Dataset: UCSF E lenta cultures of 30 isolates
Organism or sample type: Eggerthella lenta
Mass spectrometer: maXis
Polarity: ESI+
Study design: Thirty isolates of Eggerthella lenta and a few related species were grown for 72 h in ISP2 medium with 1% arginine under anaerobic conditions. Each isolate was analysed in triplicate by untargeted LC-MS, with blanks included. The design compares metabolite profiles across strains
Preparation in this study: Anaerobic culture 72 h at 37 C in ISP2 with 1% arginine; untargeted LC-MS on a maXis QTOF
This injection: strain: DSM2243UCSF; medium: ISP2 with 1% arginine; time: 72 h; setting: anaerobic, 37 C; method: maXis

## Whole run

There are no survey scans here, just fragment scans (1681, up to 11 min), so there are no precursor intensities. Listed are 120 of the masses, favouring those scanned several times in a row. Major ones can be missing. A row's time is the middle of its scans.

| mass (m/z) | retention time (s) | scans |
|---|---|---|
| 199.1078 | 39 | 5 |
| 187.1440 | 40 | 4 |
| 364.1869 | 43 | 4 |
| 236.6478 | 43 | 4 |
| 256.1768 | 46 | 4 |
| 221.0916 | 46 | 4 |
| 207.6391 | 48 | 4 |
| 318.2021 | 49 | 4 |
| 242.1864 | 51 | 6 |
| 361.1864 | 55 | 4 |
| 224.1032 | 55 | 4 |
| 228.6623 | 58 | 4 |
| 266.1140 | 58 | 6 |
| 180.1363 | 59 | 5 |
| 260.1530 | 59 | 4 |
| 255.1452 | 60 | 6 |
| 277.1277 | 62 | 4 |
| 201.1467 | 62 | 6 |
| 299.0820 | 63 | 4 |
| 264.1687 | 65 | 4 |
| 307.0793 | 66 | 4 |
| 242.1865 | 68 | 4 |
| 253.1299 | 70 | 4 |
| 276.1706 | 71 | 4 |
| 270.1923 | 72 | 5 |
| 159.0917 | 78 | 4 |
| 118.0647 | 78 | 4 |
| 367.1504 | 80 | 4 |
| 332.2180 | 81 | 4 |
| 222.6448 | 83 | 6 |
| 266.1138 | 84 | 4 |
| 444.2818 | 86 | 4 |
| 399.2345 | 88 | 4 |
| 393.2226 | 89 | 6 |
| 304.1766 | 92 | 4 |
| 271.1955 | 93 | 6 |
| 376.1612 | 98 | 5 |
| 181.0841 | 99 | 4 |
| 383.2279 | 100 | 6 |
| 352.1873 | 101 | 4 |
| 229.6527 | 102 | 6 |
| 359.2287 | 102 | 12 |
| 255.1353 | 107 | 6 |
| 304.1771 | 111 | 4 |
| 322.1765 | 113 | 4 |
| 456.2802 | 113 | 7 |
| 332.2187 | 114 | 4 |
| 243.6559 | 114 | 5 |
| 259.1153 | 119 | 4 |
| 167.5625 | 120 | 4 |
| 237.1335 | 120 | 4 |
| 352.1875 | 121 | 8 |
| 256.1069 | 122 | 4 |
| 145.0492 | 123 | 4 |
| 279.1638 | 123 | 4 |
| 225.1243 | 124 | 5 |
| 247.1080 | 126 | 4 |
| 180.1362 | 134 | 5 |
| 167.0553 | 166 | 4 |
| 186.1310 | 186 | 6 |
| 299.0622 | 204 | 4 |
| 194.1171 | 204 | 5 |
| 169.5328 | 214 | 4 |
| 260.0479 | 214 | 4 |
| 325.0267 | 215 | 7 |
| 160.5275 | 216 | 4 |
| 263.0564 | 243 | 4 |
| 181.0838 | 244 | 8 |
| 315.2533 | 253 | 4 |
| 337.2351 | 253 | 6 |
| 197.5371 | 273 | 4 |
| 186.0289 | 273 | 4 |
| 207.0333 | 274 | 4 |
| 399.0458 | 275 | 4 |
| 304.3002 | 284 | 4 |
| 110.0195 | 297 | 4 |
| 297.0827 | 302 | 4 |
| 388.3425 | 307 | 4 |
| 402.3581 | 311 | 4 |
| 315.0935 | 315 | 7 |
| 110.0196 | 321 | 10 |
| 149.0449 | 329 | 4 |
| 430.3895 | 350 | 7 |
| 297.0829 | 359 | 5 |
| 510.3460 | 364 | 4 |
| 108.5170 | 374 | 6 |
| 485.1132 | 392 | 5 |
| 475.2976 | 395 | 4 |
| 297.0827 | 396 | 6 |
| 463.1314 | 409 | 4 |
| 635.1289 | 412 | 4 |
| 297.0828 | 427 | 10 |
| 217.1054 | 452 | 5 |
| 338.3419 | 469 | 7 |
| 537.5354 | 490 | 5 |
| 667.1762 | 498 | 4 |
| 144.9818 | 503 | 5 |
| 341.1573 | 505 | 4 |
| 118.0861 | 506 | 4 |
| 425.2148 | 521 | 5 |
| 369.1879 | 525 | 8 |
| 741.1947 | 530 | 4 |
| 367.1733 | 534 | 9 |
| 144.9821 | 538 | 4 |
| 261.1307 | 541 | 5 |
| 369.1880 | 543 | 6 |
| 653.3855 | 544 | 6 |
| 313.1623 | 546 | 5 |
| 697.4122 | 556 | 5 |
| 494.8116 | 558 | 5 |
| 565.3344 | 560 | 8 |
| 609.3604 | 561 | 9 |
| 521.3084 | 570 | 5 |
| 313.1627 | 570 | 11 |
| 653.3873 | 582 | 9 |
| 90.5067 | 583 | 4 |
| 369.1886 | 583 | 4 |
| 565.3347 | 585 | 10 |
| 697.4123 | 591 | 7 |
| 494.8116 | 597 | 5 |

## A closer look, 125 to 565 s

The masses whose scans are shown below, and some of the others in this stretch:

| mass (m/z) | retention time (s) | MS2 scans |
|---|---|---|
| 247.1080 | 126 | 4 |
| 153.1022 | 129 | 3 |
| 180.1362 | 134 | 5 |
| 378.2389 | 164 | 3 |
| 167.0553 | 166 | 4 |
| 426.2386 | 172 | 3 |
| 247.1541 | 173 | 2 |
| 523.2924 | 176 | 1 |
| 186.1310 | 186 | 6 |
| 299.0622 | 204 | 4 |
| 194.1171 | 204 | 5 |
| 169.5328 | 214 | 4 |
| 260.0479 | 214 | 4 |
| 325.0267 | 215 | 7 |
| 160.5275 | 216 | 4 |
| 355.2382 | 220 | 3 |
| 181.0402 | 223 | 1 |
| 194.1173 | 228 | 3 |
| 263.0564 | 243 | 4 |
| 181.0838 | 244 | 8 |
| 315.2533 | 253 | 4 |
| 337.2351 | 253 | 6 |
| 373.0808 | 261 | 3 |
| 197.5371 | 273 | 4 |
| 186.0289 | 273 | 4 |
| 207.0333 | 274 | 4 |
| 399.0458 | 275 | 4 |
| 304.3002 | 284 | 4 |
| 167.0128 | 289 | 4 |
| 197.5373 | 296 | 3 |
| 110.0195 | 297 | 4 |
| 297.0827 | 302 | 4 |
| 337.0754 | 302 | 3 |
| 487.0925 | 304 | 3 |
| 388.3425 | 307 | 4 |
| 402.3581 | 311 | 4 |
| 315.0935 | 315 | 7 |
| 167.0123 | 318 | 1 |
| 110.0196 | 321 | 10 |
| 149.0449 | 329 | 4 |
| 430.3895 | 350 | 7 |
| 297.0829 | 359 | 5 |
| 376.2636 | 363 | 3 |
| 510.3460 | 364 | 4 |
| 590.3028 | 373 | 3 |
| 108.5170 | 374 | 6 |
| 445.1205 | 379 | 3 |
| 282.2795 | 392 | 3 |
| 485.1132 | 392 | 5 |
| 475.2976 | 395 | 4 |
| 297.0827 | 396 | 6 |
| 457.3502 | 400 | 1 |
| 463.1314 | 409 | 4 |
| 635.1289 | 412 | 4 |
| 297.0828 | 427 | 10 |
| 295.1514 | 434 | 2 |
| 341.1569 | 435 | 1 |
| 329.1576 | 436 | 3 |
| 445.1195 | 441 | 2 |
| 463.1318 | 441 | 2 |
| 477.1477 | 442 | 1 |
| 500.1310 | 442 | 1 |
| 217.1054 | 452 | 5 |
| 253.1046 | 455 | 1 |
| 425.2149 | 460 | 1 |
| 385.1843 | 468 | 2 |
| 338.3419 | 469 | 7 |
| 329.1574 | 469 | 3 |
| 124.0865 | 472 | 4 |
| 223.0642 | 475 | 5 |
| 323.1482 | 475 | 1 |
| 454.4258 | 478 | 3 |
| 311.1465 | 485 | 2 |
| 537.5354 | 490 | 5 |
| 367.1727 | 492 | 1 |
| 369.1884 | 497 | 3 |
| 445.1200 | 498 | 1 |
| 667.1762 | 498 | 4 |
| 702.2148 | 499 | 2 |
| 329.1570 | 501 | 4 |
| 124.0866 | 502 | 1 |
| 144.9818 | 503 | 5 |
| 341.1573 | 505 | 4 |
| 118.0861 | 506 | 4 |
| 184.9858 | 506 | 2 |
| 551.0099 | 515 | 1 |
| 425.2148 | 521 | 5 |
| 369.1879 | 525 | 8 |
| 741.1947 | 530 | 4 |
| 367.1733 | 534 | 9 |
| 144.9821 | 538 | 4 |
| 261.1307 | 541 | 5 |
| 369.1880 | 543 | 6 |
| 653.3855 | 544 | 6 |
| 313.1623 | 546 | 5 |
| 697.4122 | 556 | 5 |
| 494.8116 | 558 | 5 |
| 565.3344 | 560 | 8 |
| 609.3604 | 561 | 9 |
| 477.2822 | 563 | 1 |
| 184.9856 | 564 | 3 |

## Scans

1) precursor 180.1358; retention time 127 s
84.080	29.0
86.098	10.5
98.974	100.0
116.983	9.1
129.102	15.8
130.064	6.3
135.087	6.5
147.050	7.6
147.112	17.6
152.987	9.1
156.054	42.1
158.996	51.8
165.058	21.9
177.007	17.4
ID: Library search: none. Formula: undetermined. Fragments with one fitting formula: 147.112 C6H15N2O2+, 84.080 C5H10N+.

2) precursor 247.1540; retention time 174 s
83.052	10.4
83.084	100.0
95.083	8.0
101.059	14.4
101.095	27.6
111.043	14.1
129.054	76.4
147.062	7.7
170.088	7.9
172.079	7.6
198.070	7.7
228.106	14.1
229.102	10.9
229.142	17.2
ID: Ion formula probably C12H23O5+.

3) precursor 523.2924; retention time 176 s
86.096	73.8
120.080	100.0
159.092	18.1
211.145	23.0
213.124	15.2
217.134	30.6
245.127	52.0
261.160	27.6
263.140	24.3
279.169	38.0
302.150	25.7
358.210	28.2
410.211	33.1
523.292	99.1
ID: Ion formula probably C29H39N4O5+.
Assigned peaks:
  523.292: C29H39N4O5+ precursor
  410.211: C28H28NO2+
  302.150: C16H20N3O3+
  279.169: C15H23N2O3+
  263.140: C14H19N2O3+
  261.160: C15H21N2O2+
  217.134: C13H17N2O+
  213.124: C10H17N2O3+
  211.145: C11H19N2O2+
  159.092: C10H11N2+
  86.096: C5H12N+
Chance of each structure for C29H38N4O5 [M+H]+:
  CC(C)CC(N)C(=O)N1CCCC1C(=O)NC(Cc1ccccc1)C(=O)NC(Cc1ccccc1)C(=O)O: 14%
  something else: 86%

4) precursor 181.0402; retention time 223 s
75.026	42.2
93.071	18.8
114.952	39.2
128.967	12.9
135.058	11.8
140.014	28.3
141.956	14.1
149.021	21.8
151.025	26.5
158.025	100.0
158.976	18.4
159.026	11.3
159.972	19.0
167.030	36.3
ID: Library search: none. Formula: undetermined.

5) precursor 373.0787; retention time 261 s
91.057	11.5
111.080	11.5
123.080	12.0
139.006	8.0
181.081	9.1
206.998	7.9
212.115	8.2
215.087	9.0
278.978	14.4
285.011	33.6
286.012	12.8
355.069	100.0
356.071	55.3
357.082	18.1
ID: Likely siloxane background ion.

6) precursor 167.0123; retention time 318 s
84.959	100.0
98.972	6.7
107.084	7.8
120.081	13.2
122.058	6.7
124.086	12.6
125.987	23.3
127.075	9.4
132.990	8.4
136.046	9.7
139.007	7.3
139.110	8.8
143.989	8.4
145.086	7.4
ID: Probably not a sample metabolite as such: calcium adduct ion, CaC5H7N2O2+. This scan alone may not settle the call.

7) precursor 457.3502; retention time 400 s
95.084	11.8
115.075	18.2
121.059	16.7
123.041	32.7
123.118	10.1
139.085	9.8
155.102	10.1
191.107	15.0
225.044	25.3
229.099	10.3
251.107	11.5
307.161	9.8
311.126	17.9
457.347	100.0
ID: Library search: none. Formula: undetermined. Fragments with one fitting formula: 123.118 C9H15+.

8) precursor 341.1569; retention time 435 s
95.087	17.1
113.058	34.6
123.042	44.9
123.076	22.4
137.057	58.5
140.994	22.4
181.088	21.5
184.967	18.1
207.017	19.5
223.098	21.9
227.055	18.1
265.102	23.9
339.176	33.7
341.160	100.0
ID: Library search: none. Formula: undetermined.

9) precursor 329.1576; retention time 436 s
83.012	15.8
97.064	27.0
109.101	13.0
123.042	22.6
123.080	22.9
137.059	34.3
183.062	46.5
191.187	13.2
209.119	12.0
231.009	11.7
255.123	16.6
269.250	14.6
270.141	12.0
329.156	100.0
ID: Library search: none. Formula: undetermined. Fragments with one fitting formula: 109.101 C8H13+.

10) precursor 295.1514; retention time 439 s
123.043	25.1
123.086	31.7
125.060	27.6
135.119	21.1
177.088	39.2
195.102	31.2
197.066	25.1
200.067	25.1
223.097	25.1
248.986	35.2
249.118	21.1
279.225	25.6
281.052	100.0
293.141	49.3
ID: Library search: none. Formula: undetermined.

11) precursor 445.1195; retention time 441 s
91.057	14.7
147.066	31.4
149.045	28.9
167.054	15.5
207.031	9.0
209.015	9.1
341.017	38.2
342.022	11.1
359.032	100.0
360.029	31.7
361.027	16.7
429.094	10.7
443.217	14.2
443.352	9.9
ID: Ion formula probably C20H26KN2O5S+. This scan alone may not settle the call.

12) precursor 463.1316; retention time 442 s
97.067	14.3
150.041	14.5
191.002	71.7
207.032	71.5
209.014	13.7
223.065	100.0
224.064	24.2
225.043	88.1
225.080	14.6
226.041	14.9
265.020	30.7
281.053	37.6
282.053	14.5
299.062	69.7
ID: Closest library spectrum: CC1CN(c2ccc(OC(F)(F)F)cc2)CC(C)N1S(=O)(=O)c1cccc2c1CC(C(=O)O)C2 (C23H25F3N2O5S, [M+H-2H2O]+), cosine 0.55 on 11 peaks; too weak to name it. Formula: undetermined.

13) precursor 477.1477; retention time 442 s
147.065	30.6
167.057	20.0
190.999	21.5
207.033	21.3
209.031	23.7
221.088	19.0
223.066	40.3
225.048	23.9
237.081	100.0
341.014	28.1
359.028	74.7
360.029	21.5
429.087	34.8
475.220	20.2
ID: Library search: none. Formula: undetermined.

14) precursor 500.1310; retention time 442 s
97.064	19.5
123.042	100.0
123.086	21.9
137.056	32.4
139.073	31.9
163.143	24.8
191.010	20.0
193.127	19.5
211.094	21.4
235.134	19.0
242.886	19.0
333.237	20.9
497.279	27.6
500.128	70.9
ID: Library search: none. Formula: undetermined. Fragments with one fitting formula: 163.143 C7H19N2O2+.

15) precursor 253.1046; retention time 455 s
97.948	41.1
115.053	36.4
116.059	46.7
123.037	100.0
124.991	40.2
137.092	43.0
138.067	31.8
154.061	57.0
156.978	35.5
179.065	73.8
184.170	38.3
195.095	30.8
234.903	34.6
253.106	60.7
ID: Ion formula probably C11H18NaO5+. This spectrum alone may not be enough to confirm it. Much of the strong signal is not assigned to this ion.

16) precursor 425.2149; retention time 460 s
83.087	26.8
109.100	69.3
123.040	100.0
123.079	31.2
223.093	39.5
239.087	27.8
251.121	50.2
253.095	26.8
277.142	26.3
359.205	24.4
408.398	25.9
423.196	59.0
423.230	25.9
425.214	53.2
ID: Ion formula probably C20H34NaO8+. This spectrum alone may not be enough to confirm it.

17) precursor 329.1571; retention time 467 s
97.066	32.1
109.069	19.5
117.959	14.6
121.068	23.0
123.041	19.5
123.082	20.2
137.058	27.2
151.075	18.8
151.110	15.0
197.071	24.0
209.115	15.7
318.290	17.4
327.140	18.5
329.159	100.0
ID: Ion formula probably C14H26NaO7+. This ion alone may not settle the call. Much of the strong signal is not assigned to this ion.

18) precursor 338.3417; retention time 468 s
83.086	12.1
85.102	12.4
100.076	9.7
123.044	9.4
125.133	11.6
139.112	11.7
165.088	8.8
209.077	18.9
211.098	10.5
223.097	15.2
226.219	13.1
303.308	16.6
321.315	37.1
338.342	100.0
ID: Probably FA 22:1 amide, C22H43NO, as [M+H]+.

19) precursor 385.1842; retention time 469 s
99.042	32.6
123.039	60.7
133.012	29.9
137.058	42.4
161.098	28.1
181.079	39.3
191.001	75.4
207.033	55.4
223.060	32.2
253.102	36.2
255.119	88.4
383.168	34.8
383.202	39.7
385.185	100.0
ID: Likely siloxane background ion. This scan alone may not settle the call.

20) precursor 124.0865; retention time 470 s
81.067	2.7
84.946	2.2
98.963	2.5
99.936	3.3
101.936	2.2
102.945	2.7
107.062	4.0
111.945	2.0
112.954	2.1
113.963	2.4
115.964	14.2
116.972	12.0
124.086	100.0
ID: Likely inorganic or metal-containing ion.

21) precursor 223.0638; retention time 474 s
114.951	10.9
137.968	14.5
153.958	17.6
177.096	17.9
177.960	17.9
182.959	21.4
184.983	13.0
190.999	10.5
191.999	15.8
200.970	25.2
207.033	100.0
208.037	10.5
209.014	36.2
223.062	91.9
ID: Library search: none. Formula: undetermined.

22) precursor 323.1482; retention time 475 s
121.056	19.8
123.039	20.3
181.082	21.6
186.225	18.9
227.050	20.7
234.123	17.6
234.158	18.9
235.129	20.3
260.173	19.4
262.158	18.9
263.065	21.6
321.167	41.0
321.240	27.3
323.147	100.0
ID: Ion formula probably C15H24NaO6+. This spectrum alone may not be enough to confirm it. Much of the strong signal is not assigned to this ion.

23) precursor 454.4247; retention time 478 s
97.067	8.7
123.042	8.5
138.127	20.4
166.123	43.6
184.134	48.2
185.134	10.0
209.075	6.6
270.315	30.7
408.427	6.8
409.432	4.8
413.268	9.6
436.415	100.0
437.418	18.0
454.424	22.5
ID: [M+H]+ of C28H55NO3; a weak lead is 10-(octadecylamino)-10-oxodecanoic acid, CCCCCCCCCCCCCCCCCCNC(=O)CCCCCCCCC(=O)O or something close to it.
Assigned peaks:
  454.424: C28H56NO3+ precursor
  436.415: C28H54NO2+ (loss of H2O)
  270.315: C18H40N+ (loss of C10H16O3)
  185.134: C14H17+
  184.134: C10H18NO2+
  166.123: C10H16NO+

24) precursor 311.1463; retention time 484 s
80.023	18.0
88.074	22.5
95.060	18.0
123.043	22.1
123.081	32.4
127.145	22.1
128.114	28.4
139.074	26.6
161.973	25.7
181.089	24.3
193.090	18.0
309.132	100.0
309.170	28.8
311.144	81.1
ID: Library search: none. Formula: undetermined. Fragments with one fitting formula: 123.081 C8H11O+, 95.060 C5H7N2+.

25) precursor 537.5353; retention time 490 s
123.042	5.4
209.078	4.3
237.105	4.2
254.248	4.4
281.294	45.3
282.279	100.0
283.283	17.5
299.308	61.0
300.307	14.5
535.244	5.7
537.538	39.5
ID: The ion is C34H69N2O2+. This scan alone may not settle the call.

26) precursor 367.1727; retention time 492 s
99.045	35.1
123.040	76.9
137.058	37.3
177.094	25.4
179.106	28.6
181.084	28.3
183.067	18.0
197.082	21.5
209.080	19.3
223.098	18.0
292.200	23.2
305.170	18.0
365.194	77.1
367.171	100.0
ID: Ion formula probably C17H28NaO7+. This spectrum alone may not be enough to confirm it.

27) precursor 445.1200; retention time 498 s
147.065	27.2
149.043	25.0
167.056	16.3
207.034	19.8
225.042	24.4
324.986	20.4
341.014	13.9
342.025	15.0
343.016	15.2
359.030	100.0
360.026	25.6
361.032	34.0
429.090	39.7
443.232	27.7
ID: Likely siloxane background ion.

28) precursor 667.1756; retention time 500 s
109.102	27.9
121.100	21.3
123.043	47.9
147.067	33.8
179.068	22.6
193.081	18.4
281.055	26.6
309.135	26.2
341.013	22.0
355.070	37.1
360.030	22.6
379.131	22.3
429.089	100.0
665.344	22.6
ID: Likely siloxane background ion. This scan alone may not settle the call.

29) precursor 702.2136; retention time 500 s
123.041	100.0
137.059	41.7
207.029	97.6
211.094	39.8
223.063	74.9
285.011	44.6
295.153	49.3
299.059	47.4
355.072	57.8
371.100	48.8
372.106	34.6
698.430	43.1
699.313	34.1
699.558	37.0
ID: Likely siloxane background ion. This scan alone may not settle the call.

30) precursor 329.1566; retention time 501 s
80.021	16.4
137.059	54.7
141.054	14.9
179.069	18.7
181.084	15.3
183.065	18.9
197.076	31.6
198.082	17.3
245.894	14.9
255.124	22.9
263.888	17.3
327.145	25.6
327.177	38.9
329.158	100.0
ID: Ion formula probably C14H26NaO7+. This ion alone may not settle the call.

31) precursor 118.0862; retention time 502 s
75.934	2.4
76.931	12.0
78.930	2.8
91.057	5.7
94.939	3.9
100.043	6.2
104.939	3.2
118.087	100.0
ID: Ion formula probably C5H12NO2+.

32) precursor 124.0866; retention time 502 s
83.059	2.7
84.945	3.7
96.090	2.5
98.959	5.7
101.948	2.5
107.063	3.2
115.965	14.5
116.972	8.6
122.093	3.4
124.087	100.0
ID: The ion is C6H10N3+. This scan alone may not settle the call.

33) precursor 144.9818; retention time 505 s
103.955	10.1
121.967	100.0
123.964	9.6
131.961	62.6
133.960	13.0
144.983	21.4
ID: Likely inorganic or metal-containing ion.

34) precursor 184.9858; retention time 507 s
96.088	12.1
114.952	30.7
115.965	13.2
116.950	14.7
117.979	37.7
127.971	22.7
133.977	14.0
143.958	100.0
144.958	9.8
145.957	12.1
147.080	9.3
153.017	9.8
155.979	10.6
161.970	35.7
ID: Likely inorganic or metal-containing ion.

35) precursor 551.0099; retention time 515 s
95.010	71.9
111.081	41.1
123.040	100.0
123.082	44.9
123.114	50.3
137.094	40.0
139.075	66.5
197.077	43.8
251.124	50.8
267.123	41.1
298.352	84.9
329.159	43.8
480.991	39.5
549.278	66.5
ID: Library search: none. Formula: undetermined. Fragments with one fitting formula: 123.082 C8H11O+, 111.081 C7H11O+.

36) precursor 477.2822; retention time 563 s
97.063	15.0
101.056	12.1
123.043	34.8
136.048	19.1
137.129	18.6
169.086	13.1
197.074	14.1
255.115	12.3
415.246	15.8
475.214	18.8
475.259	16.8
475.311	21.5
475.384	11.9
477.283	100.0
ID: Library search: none. Formula: undetermined.

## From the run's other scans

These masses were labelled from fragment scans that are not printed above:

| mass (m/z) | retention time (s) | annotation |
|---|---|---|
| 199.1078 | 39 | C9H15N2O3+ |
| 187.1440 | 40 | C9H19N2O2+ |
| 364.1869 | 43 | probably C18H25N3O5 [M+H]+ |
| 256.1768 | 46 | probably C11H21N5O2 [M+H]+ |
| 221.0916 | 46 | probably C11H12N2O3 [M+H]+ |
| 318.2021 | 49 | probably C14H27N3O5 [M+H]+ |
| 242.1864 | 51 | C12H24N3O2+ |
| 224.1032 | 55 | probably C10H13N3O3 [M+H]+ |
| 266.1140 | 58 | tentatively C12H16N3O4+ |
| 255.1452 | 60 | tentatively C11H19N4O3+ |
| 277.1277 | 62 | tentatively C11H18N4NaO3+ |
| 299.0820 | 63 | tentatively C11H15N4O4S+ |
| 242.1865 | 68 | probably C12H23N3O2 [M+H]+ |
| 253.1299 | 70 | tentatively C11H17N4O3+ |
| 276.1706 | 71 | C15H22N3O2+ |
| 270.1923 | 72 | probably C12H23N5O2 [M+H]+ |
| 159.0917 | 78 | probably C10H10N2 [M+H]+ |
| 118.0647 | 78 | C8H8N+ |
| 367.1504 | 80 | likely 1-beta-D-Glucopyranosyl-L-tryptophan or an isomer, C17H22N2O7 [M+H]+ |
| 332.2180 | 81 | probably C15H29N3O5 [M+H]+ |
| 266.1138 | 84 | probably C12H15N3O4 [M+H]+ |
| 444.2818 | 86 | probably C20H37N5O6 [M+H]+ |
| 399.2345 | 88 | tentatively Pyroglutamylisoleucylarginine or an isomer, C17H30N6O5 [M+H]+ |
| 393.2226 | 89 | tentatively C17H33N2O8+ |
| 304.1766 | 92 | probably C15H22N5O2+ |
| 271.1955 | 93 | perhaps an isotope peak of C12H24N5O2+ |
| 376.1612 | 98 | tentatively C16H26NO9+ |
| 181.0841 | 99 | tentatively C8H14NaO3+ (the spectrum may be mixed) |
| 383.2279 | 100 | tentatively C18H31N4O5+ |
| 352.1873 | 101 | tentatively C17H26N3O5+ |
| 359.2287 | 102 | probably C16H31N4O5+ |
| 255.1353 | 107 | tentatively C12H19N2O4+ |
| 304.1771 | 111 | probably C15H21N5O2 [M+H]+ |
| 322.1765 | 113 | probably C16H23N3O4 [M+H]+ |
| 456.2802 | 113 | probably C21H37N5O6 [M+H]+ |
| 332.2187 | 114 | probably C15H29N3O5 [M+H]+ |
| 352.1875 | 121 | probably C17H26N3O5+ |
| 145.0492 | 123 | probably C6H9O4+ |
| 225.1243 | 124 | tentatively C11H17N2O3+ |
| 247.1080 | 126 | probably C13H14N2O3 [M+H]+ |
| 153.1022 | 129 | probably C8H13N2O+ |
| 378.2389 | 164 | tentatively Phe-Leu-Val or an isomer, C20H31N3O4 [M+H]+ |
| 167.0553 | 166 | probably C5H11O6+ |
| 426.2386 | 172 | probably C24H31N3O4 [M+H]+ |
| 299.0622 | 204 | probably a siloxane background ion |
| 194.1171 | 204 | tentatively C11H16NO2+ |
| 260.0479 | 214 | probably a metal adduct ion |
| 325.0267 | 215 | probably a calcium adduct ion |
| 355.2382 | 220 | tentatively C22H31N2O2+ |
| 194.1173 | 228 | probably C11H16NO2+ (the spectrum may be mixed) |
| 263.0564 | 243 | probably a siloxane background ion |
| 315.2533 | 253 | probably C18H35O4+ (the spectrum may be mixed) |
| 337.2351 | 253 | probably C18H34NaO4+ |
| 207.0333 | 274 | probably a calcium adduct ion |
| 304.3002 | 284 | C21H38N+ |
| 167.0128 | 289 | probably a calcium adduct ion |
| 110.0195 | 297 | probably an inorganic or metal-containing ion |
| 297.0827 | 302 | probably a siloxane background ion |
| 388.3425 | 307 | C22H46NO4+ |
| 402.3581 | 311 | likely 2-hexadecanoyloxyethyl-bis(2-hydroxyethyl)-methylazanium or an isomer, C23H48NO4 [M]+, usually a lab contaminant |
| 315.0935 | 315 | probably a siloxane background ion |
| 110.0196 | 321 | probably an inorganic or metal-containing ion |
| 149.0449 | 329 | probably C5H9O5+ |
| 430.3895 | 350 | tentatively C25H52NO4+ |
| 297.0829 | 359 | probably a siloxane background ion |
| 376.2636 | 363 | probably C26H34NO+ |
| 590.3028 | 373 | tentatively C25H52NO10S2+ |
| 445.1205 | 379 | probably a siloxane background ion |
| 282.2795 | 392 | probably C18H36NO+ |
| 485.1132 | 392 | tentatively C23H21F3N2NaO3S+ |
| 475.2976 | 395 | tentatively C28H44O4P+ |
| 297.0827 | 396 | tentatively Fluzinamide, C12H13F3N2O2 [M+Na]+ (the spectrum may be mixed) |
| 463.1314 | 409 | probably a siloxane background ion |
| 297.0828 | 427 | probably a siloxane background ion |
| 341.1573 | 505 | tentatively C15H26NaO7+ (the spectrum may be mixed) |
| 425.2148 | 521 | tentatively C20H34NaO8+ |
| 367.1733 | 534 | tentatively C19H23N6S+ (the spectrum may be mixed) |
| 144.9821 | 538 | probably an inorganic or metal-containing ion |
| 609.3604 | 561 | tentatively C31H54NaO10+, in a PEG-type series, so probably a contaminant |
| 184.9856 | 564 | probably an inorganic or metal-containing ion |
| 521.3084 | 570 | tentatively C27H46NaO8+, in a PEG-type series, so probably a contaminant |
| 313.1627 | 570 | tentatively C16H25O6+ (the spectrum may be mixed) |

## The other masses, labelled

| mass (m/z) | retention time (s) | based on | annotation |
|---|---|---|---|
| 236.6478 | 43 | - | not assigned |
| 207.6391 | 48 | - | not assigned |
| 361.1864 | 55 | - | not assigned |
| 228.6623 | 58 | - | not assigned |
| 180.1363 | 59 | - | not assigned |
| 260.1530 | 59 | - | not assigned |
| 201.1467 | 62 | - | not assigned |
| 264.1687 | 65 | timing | probably [M+Na]+ of the molecule that gives 242.1865 (C12H23N3O2) |
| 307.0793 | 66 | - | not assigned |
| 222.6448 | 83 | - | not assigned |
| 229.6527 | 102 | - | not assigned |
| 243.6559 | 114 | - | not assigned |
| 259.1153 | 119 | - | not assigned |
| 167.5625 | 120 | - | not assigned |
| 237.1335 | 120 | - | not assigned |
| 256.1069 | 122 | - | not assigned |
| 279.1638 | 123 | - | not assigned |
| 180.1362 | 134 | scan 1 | not assigned |
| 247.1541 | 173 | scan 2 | tentatively C12H23O5+ |
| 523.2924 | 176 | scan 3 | tentatively C29H39N4O5+ |
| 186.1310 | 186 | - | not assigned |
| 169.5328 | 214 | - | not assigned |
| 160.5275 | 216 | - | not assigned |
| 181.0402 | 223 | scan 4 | not assigned |
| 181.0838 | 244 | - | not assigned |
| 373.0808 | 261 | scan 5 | probably a siloxane background ion |
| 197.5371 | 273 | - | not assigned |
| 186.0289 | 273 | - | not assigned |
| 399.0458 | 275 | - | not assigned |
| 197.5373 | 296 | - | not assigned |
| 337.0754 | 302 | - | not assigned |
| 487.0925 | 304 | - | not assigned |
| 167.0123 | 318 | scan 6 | probably a calcium adduct ion |
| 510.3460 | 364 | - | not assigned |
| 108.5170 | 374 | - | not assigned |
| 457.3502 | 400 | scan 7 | not assigned |
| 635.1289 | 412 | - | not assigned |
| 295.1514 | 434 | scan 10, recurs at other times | not assigned (perhaps background, or a peak's tail) |
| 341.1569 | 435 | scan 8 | not assigned |
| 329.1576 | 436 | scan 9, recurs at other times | not assigned (perhaps background, or a peak's tail) |
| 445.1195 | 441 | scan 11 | tentatively C20H26KN2O5S+ |
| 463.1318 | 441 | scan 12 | not assigned |
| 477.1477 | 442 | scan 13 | not assigned |
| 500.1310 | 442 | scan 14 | not assigned |
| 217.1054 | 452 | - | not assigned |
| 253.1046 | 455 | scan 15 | tentatively C11H18NaO5+ (the spectrum may be mixed) |
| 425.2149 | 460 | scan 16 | tentatively C20H34NaO8+ |
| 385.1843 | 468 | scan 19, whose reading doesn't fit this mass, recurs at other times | not assigned (perhaps background, or a peak's tail) |
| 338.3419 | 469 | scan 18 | likely FA 22:1 amide, C22H43NO [M+H]+, usually a lab contaminant |
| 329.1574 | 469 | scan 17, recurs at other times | tentatively C14H26NaO7+ (the spectrum may be mixed) (perhaps background, or a peak's tail) |
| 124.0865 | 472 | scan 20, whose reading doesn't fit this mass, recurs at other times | not assigned (perhaps background, or a peak's tail) |
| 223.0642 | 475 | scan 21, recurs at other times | not assigned (perhaps background, or a peak's tail) |
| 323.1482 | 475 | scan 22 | tentatively C15H24NaO6+ (the spectrum may be mixed) |
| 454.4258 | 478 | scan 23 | tentatively 10-(octadecylamino)-10-oxodecanoic acid or an isomer, C28H55NO3 [M+H]+, usually a lab contaminant |
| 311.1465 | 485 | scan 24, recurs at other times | not assigned (perhaps background, or a peak's tail) |
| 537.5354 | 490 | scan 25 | probably C34H69N2O2+ |
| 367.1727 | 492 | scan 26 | tentatively C17H28NaO7+ |
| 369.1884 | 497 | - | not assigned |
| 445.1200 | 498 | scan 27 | probably a siloxane background ion |
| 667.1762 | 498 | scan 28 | probably a siloxane background ion |
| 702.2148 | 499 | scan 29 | probably a siloxane background ion |
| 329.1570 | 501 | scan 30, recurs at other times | tentatively C14H26NaO7+ (perhaps background, or a peak's tail) |
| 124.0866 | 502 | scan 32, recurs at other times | probably C6H10N3+ (perhaps background, or a peak's tail) |
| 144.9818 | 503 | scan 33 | probably an inorganic or metal-containing ion |
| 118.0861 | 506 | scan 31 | tentatively C5H12NO2+ |
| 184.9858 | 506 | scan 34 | probably an inorganic or metal-containing ion |
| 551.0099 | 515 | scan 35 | not assigned |
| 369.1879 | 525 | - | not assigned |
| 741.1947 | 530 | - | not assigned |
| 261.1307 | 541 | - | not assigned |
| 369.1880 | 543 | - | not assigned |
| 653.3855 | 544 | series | probably a PEG-type polymer or detergent, one of a series 44.026 Da apart in neutral mass |
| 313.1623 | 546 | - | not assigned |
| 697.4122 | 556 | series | probably a PEG-type polymer or detergent, one of a series 44.026 Da apart in neutral mass |
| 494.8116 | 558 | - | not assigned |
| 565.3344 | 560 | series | probably a PEG-type polymer or detergent, one of a series 44.026 Da apart in neutral mass |
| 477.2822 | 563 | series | probably a PEG-type polymer or detergent, one of a series 44.026 Da apart in neutral mass |
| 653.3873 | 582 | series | probably a PEG-type polymer or detergent, one of a series 44.026 Da apart in neutral mass |
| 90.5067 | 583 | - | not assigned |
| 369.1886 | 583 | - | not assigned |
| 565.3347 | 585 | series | probably a PEG-type polymer or detergent, one of a series 44.026 Da apart in neutral mass |
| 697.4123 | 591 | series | probably a PEG-type polymer or detergent, one of a series 44.026 Da apart in neutral mass |
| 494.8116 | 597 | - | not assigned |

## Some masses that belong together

- At 68 s, 2 masses probably come from one molecule, C12H23N3O2: 242.1865 [M+H]+ and 264.1687 [M+Na]+.